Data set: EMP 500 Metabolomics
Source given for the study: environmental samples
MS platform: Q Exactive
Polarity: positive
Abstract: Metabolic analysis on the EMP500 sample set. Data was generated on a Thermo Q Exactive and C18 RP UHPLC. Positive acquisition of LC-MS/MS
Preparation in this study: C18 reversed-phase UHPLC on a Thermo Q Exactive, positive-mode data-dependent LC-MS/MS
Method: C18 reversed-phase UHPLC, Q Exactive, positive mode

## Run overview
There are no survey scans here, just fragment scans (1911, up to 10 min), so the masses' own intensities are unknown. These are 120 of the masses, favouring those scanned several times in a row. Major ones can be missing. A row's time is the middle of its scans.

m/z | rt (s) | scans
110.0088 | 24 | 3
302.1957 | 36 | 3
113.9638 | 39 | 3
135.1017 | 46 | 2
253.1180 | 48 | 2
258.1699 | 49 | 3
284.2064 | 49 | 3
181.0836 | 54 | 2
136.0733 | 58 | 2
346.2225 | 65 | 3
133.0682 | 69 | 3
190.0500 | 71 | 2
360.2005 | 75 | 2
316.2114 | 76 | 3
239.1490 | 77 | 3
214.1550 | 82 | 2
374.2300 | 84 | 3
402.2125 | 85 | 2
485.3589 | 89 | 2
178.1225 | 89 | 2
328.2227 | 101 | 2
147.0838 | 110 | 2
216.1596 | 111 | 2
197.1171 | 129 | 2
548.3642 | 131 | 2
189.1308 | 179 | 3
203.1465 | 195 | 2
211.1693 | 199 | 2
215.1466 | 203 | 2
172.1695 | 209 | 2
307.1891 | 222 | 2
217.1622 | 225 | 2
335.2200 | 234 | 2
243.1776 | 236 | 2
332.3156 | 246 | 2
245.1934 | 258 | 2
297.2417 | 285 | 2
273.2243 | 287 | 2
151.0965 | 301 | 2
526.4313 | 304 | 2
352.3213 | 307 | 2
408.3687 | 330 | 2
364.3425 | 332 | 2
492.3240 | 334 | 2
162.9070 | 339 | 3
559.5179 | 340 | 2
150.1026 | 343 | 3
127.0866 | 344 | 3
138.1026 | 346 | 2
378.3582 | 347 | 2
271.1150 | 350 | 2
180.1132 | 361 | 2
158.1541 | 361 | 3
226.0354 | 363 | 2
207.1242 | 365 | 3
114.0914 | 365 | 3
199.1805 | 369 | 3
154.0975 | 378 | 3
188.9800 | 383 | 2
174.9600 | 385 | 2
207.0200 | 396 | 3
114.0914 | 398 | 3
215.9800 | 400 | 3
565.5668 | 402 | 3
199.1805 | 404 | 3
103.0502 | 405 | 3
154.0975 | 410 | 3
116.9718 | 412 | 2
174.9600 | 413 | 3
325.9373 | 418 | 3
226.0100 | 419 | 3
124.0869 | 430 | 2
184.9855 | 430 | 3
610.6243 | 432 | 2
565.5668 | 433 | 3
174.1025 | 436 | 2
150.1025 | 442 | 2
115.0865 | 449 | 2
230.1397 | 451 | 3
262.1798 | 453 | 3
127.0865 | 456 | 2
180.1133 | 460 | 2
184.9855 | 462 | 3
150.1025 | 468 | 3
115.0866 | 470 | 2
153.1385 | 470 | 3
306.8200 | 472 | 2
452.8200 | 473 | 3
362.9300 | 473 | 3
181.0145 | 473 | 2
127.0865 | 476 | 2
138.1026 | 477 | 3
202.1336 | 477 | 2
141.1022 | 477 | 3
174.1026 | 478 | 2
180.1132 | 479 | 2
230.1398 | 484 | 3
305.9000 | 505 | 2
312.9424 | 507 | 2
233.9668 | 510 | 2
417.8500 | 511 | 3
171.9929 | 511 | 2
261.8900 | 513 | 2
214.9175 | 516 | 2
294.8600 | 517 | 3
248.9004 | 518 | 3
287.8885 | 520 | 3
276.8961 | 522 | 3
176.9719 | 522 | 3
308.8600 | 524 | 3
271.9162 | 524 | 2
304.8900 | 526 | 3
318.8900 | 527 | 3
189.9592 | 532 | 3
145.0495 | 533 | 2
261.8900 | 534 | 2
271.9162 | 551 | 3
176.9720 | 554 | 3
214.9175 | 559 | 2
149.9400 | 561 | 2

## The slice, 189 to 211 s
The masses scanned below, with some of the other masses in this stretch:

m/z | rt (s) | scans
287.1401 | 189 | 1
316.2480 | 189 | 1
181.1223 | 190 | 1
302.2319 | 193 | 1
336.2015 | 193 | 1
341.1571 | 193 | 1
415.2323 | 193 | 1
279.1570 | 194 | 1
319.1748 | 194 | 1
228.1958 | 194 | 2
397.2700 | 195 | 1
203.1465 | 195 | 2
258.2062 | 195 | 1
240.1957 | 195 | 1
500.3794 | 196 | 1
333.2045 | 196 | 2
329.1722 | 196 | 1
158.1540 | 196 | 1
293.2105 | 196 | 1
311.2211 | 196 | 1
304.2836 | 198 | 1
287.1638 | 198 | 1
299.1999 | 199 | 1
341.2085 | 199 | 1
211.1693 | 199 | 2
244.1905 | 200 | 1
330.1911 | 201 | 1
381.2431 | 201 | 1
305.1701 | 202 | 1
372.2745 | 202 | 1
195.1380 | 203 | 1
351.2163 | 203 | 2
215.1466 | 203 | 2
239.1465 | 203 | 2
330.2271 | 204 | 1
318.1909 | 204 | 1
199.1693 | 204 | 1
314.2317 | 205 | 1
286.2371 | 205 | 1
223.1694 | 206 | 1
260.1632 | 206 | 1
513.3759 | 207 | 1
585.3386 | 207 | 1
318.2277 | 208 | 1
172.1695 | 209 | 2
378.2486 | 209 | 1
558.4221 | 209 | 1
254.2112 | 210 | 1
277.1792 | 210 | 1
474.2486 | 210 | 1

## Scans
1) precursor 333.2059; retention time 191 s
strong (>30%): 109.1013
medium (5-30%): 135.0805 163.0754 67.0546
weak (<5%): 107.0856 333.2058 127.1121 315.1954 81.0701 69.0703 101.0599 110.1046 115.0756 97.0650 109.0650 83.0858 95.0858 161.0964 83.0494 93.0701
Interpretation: The ion is C20H29O4+.
Peaks: 67.0546: C5H7+ | 81.0701: C6H9+ | 107.0856: C8H11+ | 109.1013: C8H13+ | 127.1121: C8H15O+ | 135.0805: C9H11O+ (loss of C11H18O3) | 163.0754: C10H11O2+ (loss of C10H18O2) | 315.1954: C20H27O3+ (loss of H2O) | 333.2058: C20H29O4+ (precursor)

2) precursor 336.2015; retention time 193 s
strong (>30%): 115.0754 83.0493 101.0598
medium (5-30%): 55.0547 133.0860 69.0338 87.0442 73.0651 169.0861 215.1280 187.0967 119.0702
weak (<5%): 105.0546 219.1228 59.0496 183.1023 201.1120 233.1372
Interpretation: C15H30NO7+; most likely C15H26O7 as [M+NH4]+. No structure assigned.
Peaks: 55.0547: C4H7+ | 69.0338: C4H5O+ | 73.0651: C4H9O+ | 83.0493: C5H7O+ | 87.0442: C4H7O2+ | 101.0598: C5H9O2+ | 115.0754: C6H11O2+ | 119.0702: C5H11O3+ | 133.0860: C6H13O3+ | 169.0861: C9H13O3+ | 187.0967: C9H15O4+ (loss of C6H15NO3) | 215.1280: C11H19O4+ (loss of C4H11NO3)

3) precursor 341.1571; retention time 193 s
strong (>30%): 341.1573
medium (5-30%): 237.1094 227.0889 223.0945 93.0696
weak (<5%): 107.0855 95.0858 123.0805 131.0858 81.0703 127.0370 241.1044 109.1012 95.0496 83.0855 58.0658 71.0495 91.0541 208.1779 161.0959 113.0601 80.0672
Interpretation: Elutes with scan 2, and together they fit one molecule, C15H26O7, as [M+NH4]+ there and [M+Na]+ here. That would make the ion C15H26NaO7+.
Peaks: 71.0495: C4H7O+ | 81.0703: C6H9+ | 83.0855: C6H11+ | 91.0541: C7H7+ | 93.0696: C7H9+ | 95.0496: C6H7O+ | 95.0858: C7H11+ | 107.0855: C8H11+ | 109.1012: C8H13+ | 113.0601: C6H9O2+ | 123.0805: C8H11O+ | 127.0370: C4H8NaO3+ | 131.0858: C10H11+ | 161.0959: C11H13O+ | 223.0945: C10H16NaO4+ (loss of C5H10O3) | 227.0889: C9H16NaO5+ (loss of C6H10O2) | 237.1094: C11H18NaO4+ (loss of C4H8O3) | 241.1044: C10H18NaO5+ (loss of C5H8O2) | 341.1573: C15H26NaO7+ (precursor)

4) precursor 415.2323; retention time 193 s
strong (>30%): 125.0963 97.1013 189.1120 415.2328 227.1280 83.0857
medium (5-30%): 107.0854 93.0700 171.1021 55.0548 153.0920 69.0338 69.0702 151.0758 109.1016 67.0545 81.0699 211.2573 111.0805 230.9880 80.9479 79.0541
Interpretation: The ion is C21H35O8+.
Peaks: 55.0548: C4H7+ | 67.0545: C5H7+ | 69.0338: C4H5O+ | 69.0702: C5H9+ | 79.0541: C6H7+ | 81.0699: C6H9+ | 83.0857: C6H11+ | 93.0700: C7H9+ | 97.1013: C7H13+ | 107.0854: C8H11+ | 109.1016: C8H13+ | 111.0805: C7H11O+ | 125.0963: C8H13O+ | 151.0758: C9H11O2+ | 153.0920: C9H13O2+ | 171.1021: C9H15O3+ | 189.1120: C9H17O4+ | 227.1280: C12H19O4+ (loss of C9H16O4) | 415.2328: C21H35O8+ (precursor)

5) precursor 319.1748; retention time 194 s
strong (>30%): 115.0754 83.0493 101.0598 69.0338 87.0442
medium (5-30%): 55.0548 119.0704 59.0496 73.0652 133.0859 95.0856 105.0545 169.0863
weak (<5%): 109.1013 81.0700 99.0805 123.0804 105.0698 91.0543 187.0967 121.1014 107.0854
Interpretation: Elutes with scan 2, and the two masses fit one molecule, C15H26O7, as [M+NH4]+ there and [M+H]+ here. So this ion is probably C15H27O7+.
Peaks: 55.0548: C4H7+ | 59.0496: C3H7O+ | 69.0338: C4H5O+ | 73.0652: C4H9O+ | 83.0493: C5H7O+ | 87.0442: C4H7O2+ | 95.0856: C7H11+ | 101.0598: C5H9O2+ | 105.0545: C4H9O3+ | 115.0754: C6H11O2+ | 119.0704: C5H11O3+ | 133.0859: C6H13O3+ (loss of C9H14O4) | 169.0863: C9H13O3+ (loss of C6H14O4)

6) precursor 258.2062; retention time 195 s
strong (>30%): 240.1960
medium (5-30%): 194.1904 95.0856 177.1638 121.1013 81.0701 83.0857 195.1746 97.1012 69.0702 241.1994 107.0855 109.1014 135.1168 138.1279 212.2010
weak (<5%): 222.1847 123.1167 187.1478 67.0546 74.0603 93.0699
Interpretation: C14H28NO3+; most likely C14H27NO3 as [M+H]+. No structure assigned.
Ranked candidates for C14H27NO3 [M+H]+: 14-amino-14-oxotetradecanoic acid, NC(=O)CCCCCCCCCCCCC(=O)O (in silico) (0.12) | 14-amino-7-oxotetradecanoic acid, NCCCCCCCC(=O)CCCCCC(=O)O (0.06) | not listed (0.82)
Peaks: 69.0702: C5H9+ (loss of C9H19NO3) | 81.0701: C6H9+ (loss of C8H19NO3) | 83.0857: C6H11+ (loss of C8H17NO3) | 95.0856: C7H11+ (loss of C7H17NO3) | 97.1012: C7H13+ (loss of C7H15NO3) | 107.0855: C8H11+ | 109.1014: C8H13+ (loss of C6H15NO3) | 121.1013: C9H13+ | 123.1167: C9H15+ (loss of C5H13NO3) | 135.1168: C10H15+ | 138.1279: C9H16N+ (loss of C5H12O3) | 177.1638: C13H21+ | 194.1904: C13H24N+ (loss of CH2O2 + H2O) | 195.1746: C13H23O+ (loss of CH5NO2) | 212.2010: C13H26NO+ (loss of CH2O2) | 222.1847: C14H24NO+ (loss of 2 H2O) | 240.1960: C14H26NO2+ (loss of H2O)

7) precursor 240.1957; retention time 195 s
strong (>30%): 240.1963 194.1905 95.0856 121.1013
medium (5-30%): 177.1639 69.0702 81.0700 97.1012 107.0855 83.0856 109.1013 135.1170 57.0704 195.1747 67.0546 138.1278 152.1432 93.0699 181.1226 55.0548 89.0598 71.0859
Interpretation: Comes out with scan 6, and together they fit one molecule, C14H27NO3, as [M+H]+ there and [M+H-H2O]+ here. That would make the ion C14H26NO2+.
Peaks: 55.0548: C4H7+ (loss of C10H19NO2) | 57.0704: C4H9+ (loss of C10H17NO2) | 67.0546: C5H7+ (loss of C9H19NO2) | 69.0702: C5H9+ (loss of C9H17NO2) | 71.0859: C5H11+ (loss of C9H15NO2) | 81.0700: C6H9+ (loss of C8H17NO2) | 83.0856: C6H11+ (loss of C8H15NO2) | 93.0699: C7H9+ (loss of C7H17NO2) | 95.0856: C7H11+ (loss of C7H15NO2) | 97.1012: C7H13+ (loss of C7H13NO2) | 107.0855: C8H11+ (loss of C6H15NO2) | 109.1013: C8H13+ (loss of C6H13NO2) | 121.1013: C9H13+ (loss of C5H13NO2) | 135.1170: C10H15+ (loss of C4H11NO2) | 138.1278: C9H16N+ (loss of C5H10O2) | 152.1432: C10H18N+ (loss of C4H8O2) | 177.1639: C13H21+ (loss of CH5NO2) | 181.1226: C11H17O2+ (loss of C3H9N) | 194.1905: C13H24N+ (loss of CH2O2) | 195.1747: C13H23O+ (loss of CH3NO) | 240.1963: C14H26NO2+ (precursor)

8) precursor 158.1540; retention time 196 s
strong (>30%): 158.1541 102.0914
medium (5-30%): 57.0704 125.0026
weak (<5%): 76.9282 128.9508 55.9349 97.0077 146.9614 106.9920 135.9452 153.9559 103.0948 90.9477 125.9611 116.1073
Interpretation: The ion is C9H20NO+.
Peaks: 57.0704: C4H9+ (loss of C5H11NO) | 102.0914: C5H12NO+ (loss of C4H8) | 158.1541: C9H20NO+ (precursor)

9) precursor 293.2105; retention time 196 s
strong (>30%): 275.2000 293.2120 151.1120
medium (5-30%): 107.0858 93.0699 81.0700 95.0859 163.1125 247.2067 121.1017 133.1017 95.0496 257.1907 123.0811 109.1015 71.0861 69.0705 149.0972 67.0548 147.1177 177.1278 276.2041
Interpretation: The ion is C18H29O3+.
Peaks: 67.0548: C5H7+ | 69.0705: C5H9+ | 71.0861: C5H11+ | 81.0700: C6H9+ | 93.0699: C7H9+ | 95.0496: C6H7O+ (loss of C12H22O2) | 95.0859: C7H11+ (loss of C11H18O3) | 107.0858: C8H11+ (loss of C10H18O3) | 109.1015: C8H13+ (loss of C10H16O3) | 121.1017: C9H13+ (loss of C9H16O3) | 123.0811: C8H11O+ (loss of C10H18O2) | 133.1017: C10H13+ (loss of C8H16O3) | 147.1177: C11H15+ (loss of C7H14O3) | 149.0972: C10H13O+ (loss of C8H16O2) | 151.1120: C10H15O+ (loss of C8H14O2) | 163.1125: C11H15O+ (loss of C7H14O2) | 177.1278: C12H17O+ (loss of C6H12O2) | 247.2067: C17H27O+ (loss of CH2O2) | 257.1907: C18H25O+ (loss of 2 H2O) | 275.2000: C18H27O2+ (loss of H2O) | 293.2120: C18H29O3+ (precursor)

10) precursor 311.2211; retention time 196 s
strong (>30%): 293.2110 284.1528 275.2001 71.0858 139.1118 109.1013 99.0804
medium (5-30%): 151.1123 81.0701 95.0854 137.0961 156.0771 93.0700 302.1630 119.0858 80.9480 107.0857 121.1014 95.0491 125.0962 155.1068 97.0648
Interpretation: The ion is C18H31O4+.
Peaks: 71.0858: C5H11+ | 81.0701: C6H9+ | 93.0700: C7H9+ | 95.0491: C6H7O+ | 95.0854: C7H11+ | 97.0648: C6H9O+ | 99.0804: C6H11O+ | 107.0857: C8H11+ | 109.1013: C8H13+ | 119.0858: C9H11+ (loss of C9H20O4) | 121.1014: C9H13+ (loss of C9H18O4) | 125.0962: C8H13O+ (loss of C10H18O3) | 137.0961: C9H13O+ (loss of C9H18O3) | 139.1118: C9H15O+ (loss of C9H16O3) | 151.1123: C10H15O+ (loss of C8H16O3) | 155.1068: C9H15O2+ (loss of C9H16O2) | 275.2001: C18H27O2+ (loss of 2 H2O) | 293.2110: C18H29O3+ (loss of H2O)

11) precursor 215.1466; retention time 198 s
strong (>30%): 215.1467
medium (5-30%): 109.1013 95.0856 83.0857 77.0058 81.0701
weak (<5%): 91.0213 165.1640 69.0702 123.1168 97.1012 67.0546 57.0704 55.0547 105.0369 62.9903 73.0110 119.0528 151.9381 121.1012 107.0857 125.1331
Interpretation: C12H23OS+; most likely C12H22OS as [M+H]+. No structure assigned.
Peaks: 55.0547: C4H7+ (loss of C8H16OS) | 57.0704: C4H9+ (loss of C8H14OS) | 62.9903: CH3OS+ (loss of C11H20) | 67.0546: C5H7+ (loss of C7H16OS) | 69.0702: C5H9+ (loss of C7H14OS) | 73.0110: C3H5S+ (loss of C9H18O) | 77.0058: C2H5OS+ (loss of C10H18) | 81.0701: C6H9+ (loss of C6H14OS) | 83.0857: C6H11+ (loss of C6H12OS) | 91.0213: C3H7OS+ (loss of C9H16) | 95.0856: C7H11+ (loss of C5H12OS) | 97.1012: C7H13+ (loss of C5H10OS) | 105.0369: C4H9OS+ (loss of C8H14) | 107.0857: C8H11+ | 109.1013: C8H13+ (loss of C4H10OS) | 119.0528: C5H11OS+ (loss of C7H12) | 121.1012: C9H13+ | 123.1168: C9H15+ (loss of C3H8OS) | 125.1331: C9H17+ (loss of C3H6OS) | 165.1640: C12H21+ (loss of H2OS) | 215.1467: C12H23OS+ (precursor)

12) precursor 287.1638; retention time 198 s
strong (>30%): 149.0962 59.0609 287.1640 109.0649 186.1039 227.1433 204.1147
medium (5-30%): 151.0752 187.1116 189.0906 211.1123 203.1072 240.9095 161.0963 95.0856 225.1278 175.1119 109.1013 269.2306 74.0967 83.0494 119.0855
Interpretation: The ion is C18H23O3+.
Peaks: 83.0494: C5H7O+ | 95.0856: C7H11+ (loss of C11H12O3) | 109.0649: C7H9O+ (loss of C11H14O2) | 109.1013: C8H13+ (loss of C10H10O3) | 119.0855: C9H11+ (loss of C9H12O3) | 149.0962: C10H13O+ (loss of C8H10O2) | 151.0752: C9H11O2+ (loss of C9H12O) | 161.0963: C11H13O+ (loss of C7H10O2) | 175.1119: C12H15O+ (loss of C6H8O2) | 186.1039: C13H14O+• | 187.1116: C13H15O+ (loss of C5H8O2) | 189.0906: C12H13O2+ (loss of C6H10O) | 203.1072: C13H15O2+ (loss of C5H8O) | 204.1147: C13H16O2+• | 211.1123: C15H15O+ (loss of C3H8O2) | 225.1278: C16H17O+ (loss of C2H6O2) | 227.1433: C16H19O+ (loss of C2H4O2) | 287.1640: C18H23O3+ (precursor)

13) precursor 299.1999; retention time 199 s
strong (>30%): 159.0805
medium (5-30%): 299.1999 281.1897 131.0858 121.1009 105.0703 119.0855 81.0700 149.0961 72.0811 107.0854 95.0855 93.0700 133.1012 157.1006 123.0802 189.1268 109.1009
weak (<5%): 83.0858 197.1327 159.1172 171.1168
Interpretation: The ion is C20H27O2+.
Peaks: 81.0700: C6H9+ | 93.0700: C7H9+ | 95.0855: C7H11+ | 105.0703: C8H9+ (loss of C12H18O2) | 107.0854: C8H11+ (loss of C12H16O2) | 109.1009: C8H13+ (loss of C12H14O2) | 119.0855: C9H11+ (loss of C11H16O2) | 121.1009: C9H13+ (loss of C11H14O2) | 123.0802: C8H11O+ (loss of C12H16O) | 131.0858: C10H11+ (loss of C10H16O2) | 133.1012: C10H13+ (loss of C10H14O2) | 149.0961: C10H13O+ (loss of C10H14O) | 157.1006: C12H13+ (loss of C8H14O2) | 159.0805: C11H11O+ (loss of C9H16O) | 189.1268: C13H17O+ (loss of C7H10O) | 281.1897: C20H25O+ (loss of H2O) | 299.1999: C20H27O2+ (precursor)

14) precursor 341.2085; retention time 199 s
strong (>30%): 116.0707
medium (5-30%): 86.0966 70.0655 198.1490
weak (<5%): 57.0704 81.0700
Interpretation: C17H29N2O5+; most likely C17H28N2O5 as [M+H]+. No structure assigned.
Ranked candidates for C17H28N2O5 [M+H]+: CCC(C)C(=O)C(=O)NC(C(=O)N1CCCC1C(=O)O)C(C)CC (in silico) (0.08) | CCC(C)C(NC(=O)C(=O)CC(C)C)C(=O)N1CCCC1C(=O)O (in silico) (0.03) | not listed (0.89)
Peaks: 57.0704: C4H9+ | 70.0655: C4H8N+ | 86.0966: C5H12N+ | 116.0707: C5H10NO2+ | 198.1490: C11H20NO2+ (loss of C6H9NO3)

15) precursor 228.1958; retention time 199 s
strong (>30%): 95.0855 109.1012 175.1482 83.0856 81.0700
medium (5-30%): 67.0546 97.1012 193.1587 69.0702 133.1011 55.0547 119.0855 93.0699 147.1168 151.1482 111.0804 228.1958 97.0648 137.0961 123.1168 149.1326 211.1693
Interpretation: The ion is C13H26NO2+.
Peaks: 55.0547: C4H7+ (loss of C9H19NO2) | 67.0546: C5H7+ (loss of C8H19NO2) | 69.0702: C5H9+ (loss of C8H17NO2) | 81.0700: C6H9+ (loss of C7H17NO2) | 83.0856: C6H11+ (loss of C7H15NO2) | 93.0699: C7H9+ | 95.0855: C7H11+ (loss of C6H15NO2) | 97.0648: C6H9O+ (loss of C7H17NO) | 97.1012: C7H13+ (loss of C6H13NO2) | 109.1012: C8H13+ (loss of C5H13NO2) | 111.0804: C7H11O+ (loss of C6H15NO) | 119.0855: C9H11+ | 123.1168: C9H15+ (loss of C4H11NO2) | 133.1011: C10H13+ | 147.1168: C11H15+ | 149.1326: C11H17+ | 151.1482: C11H19+ (loss of C2H7NO2) | 175.1482: C13H19+ (loss of 2 H2O + NH3) | 193.1587: C13H21O+ (loss of H2O + NH3) | 211.1693: C13H23O2+ (loss of NH3) | 228.1958: C13H26NO2+ (precursor)

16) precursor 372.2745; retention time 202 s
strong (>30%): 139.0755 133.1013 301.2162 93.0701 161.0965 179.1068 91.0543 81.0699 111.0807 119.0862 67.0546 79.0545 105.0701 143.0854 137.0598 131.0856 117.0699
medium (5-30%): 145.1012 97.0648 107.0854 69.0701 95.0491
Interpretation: C20H38NO5+; most likely C20H34O5 as [M+NH4]+. No structure assigned.
Ranked candidates for C20H34O5 [M+NH4]+: 13,14-dihydro-15-keto-PGF2alpha (LMFA03010027), CCCCCC(=O)CCC1C(O)CC(O)C1CC=CCCCC(=O)O (0.35) | not listed (0.65)
Peaks: 67.0546: C5H7+ | 69.0701: C5H9+ | 79.0545: C6H7+ | 81.0699: C6H9+ | 91.0543: C7H7+ | 93.0701: C7H9+ | 95.0491: C6H7O+ | 97.0648: C6H9O+ | 105.0701: C8H9+ | 107.0854: C8H11+ | 111.0807: C7H11O+ | 117.0699: C9H9+ | 119.0862: C9H11+ | 131.0856: C10H11+ | 133.1013: C10H13+ | 137.0598: C8H9O2+ | 139.0755: C8H11O2+ | 143.0854: C11H11+ | 145.1012: C11H13+ | 161.0965: C11H13O+ | 179.1068: C11H15O2+ | 301.2162: C20H29O2+

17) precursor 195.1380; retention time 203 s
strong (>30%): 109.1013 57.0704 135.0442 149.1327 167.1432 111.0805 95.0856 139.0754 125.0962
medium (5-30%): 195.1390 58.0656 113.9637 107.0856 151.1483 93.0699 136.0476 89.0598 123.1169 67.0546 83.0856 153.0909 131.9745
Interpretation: The ion is C12H19O2+.
Peaks: 57.0704: C4H9+ (loss of C8H10O2) | 67.0546: C5H7+ (loss of C7H12O2) | 83.0856: C6H11+ (loss of C6H8O2) | 93.0699: C7H9+ (loss of C5H10O2) | 95.0856: C7H11+ (loss of C5H8O2) | 107.0856: C8H11+ (loss of C4H8O2) | 109.1013: C8H13+ (loss of C4H6O2) | 111.0805: C7H11O+ (loss of C5H8O) | 123.1169: C9H15+ (loss of C3H4O2) | 125.0962: C8H13O+ (loss of C4H6O) | 139.0754: C8H11O2+ (loss of C4H8) | 149.1327: C11H17+ (loss of CH2O2) | 151.1483: C11H19+ (loss of CO2) | 153.0909: C9H13O2+ (loss of C3H6) | 167.1432: C11H19O+ (loss of CO) | 195.1390: C12H19O2+ (precursor)

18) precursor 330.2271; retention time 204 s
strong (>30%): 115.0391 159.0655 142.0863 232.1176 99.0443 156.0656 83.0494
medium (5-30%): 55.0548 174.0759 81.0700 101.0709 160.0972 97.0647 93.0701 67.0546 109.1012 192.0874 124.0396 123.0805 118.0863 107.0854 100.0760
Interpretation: The ion is C17H32NO5+.
Peaks: 55.0548: C4H7+ | 67.0546: C5H7+ | 81.0700: C6H9+ | 83.0494: C5H7O+ | 93.0701: C7H9+ | 97.0647: C6H9O+ | 99.0443: C5H7O2+ | 100.0760: C5H10NO+ | 107.0854: C8H11+ | 109.1012: C8H13+ | 115.0391: C5H7O3+ | 118.0863: C5H12NO2+ | 123.0805: C8H11O+ | 124.0396: C6H6NO2+ | 142.0863: C7H12NO2+ (loss of C10H20O3) | 156.0656: C7H10NO3+ (loss of C10H22O2) | 159.0655: C7H11O4+ (loss of C10H21NO) | 160.0972: C7H14NO3+ (loss of C10H18O2) | 174.0759: C7H12NO4+ (loss of C10H20O) | 192.0874: C7H14NO5+ (loss of C10H18) | 232.1176: C10H18NO5+ (loss of C7H14)

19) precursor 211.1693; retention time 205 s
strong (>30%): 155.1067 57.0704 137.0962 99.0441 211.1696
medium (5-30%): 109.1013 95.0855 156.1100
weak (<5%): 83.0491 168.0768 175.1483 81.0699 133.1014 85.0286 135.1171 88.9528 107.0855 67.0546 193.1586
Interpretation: C13H23O2+; most likely C13H22O2 as [M+H]+. No structure assigned.
Peaks: 57.0704: C4H9+ (loss of C9H14O2) | 83.0491: C5H7O+ (loss of C8H16O) | 95.0855: C7H11+ (loss of C6H12O2) | 99.0441: C5H7O2+ (loss of C8H16) | 109.1013: C8H13+ (loss of C5H10O2) | 137.0962: C9H13O+ (loss of C4H10O) | 155.1067: C9H15O2+ (loss of C4H8) | 211.1696: C13H23O2+ (precursor)

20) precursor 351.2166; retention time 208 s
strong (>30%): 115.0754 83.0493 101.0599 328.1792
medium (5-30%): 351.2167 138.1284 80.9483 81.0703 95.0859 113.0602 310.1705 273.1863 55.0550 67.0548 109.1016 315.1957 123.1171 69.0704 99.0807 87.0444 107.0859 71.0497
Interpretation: The ion is C20H31O5+.
Peaks: 55.0550: C4H7+ | 67.0548: C5H7+ | 69.0704: C5H9+ | 71.0497: C4H7O+ | 81.0703: C6H9+ | 83.0493: C5H7O+ | 87.0444: C4H7O2+ | 95.0859: C7H11+ | 99.0807: C6H11O+ | 101.0599: C5H9O2+ | 107.0859: C8H11+ | 109.1016: C8H13+ | 113.0602: C6H9O2+ | 115.0754: C6H11O2+ | 123.1171: C9H15+ | 273.1863: C18H25O2+ (loss of C2H6O3) | 315.1957: C20H27O3+ (loss of 2 H2O) | 351.2167: C20H31O5+ (precursor)

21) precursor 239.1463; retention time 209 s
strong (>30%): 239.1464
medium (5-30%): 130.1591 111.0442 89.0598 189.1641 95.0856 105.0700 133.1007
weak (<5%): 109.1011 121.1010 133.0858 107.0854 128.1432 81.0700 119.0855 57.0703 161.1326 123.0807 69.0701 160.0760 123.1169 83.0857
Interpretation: The ion is C14H23OS+. A better scan would help confirm this.

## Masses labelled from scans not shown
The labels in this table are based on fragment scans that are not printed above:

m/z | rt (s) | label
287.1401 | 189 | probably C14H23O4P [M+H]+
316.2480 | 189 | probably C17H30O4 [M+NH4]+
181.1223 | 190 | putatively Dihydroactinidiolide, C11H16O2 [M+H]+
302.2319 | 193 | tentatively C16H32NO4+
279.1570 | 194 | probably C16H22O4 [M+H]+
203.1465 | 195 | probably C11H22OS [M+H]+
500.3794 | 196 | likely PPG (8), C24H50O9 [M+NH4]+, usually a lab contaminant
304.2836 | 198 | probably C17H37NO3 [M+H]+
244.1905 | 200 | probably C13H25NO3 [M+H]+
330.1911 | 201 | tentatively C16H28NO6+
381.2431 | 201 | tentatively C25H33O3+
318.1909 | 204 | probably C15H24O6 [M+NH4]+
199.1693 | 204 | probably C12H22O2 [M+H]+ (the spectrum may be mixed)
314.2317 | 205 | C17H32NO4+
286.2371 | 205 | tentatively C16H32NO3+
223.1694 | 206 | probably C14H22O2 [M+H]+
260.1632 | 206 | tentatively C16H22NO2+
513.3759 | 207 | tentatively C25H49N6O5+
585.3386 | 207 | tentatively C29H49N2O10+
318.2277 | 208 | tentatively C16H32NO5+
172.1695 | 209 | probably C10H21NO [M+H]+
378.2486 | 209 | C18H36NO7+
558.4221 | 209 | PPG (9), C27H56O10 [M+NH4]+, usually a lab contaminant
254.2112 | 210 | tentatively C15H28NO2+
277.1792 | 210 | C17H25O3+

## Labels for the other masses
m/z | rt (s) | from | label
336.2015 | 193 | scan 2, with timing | probably [M+NH4]+ of the molecule that gives 319.1748 (C15H26O7)
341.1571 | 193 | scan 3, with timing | probably [M+Na]+ of the molecule that gives 319.1748 (C15H26O7)
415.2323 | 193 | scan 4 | C21H35O8+
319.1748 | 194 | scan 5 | probably C15H26O7 [M+H]+
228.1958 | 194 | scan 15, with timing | probably [M+NH4]+ of the molecule that gives 211.1693 (C13H22O2)
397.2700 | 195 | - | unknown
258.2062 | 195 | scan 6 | probably C14H27NO3 [M+H]+
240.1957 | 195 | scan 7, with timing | probably [M+H-H2O]+ of the molecule that gives 258.2062 (C14H27NO3)
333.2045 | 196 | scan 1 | C20H29O4+
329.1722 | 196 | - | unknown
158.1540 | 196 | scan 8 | C9H20NO+
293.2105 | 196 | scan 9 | C18H29O3+
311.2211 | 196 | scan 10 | C18H31O4+
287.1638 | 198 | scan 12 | C18H23O3+
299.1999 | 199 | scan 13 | C20H27O2+
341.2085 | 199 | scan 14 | probably C17H28N2O5 [M+H]+
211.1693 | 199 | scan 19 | probably C13H22O2 [M+H]+
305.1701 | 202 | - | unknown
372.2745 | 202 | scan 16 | probably C20H34O5 [M+NH4]+
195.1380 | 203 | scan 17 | C12H19O2+
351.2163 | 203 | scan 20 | C20H31O5+
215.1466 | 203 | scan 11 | probably C12H22OS [M+H]+
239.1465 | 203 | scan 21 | probably C14H23OS+
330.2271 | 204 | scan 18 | C17H32NO5+
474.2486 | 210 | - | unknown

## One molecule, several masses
- At 194 s, 3 masses probably come from one molecule, C15H26O7: 319.1748 [M+H]+, 341.1571 [M+Na]+ and 336.2015 [M+NH4]+.
- At 195 s, 2 masses probably come from one molecule, C14H27NO3: 258.2062 [M+H]+ and 240.1957 [M+H-H2O]+.
- At 199 s, 2 masses probably come from one molecule, C13H22O2: 211.1693 [M+H]+ and 228.1958 [M+NH4]+.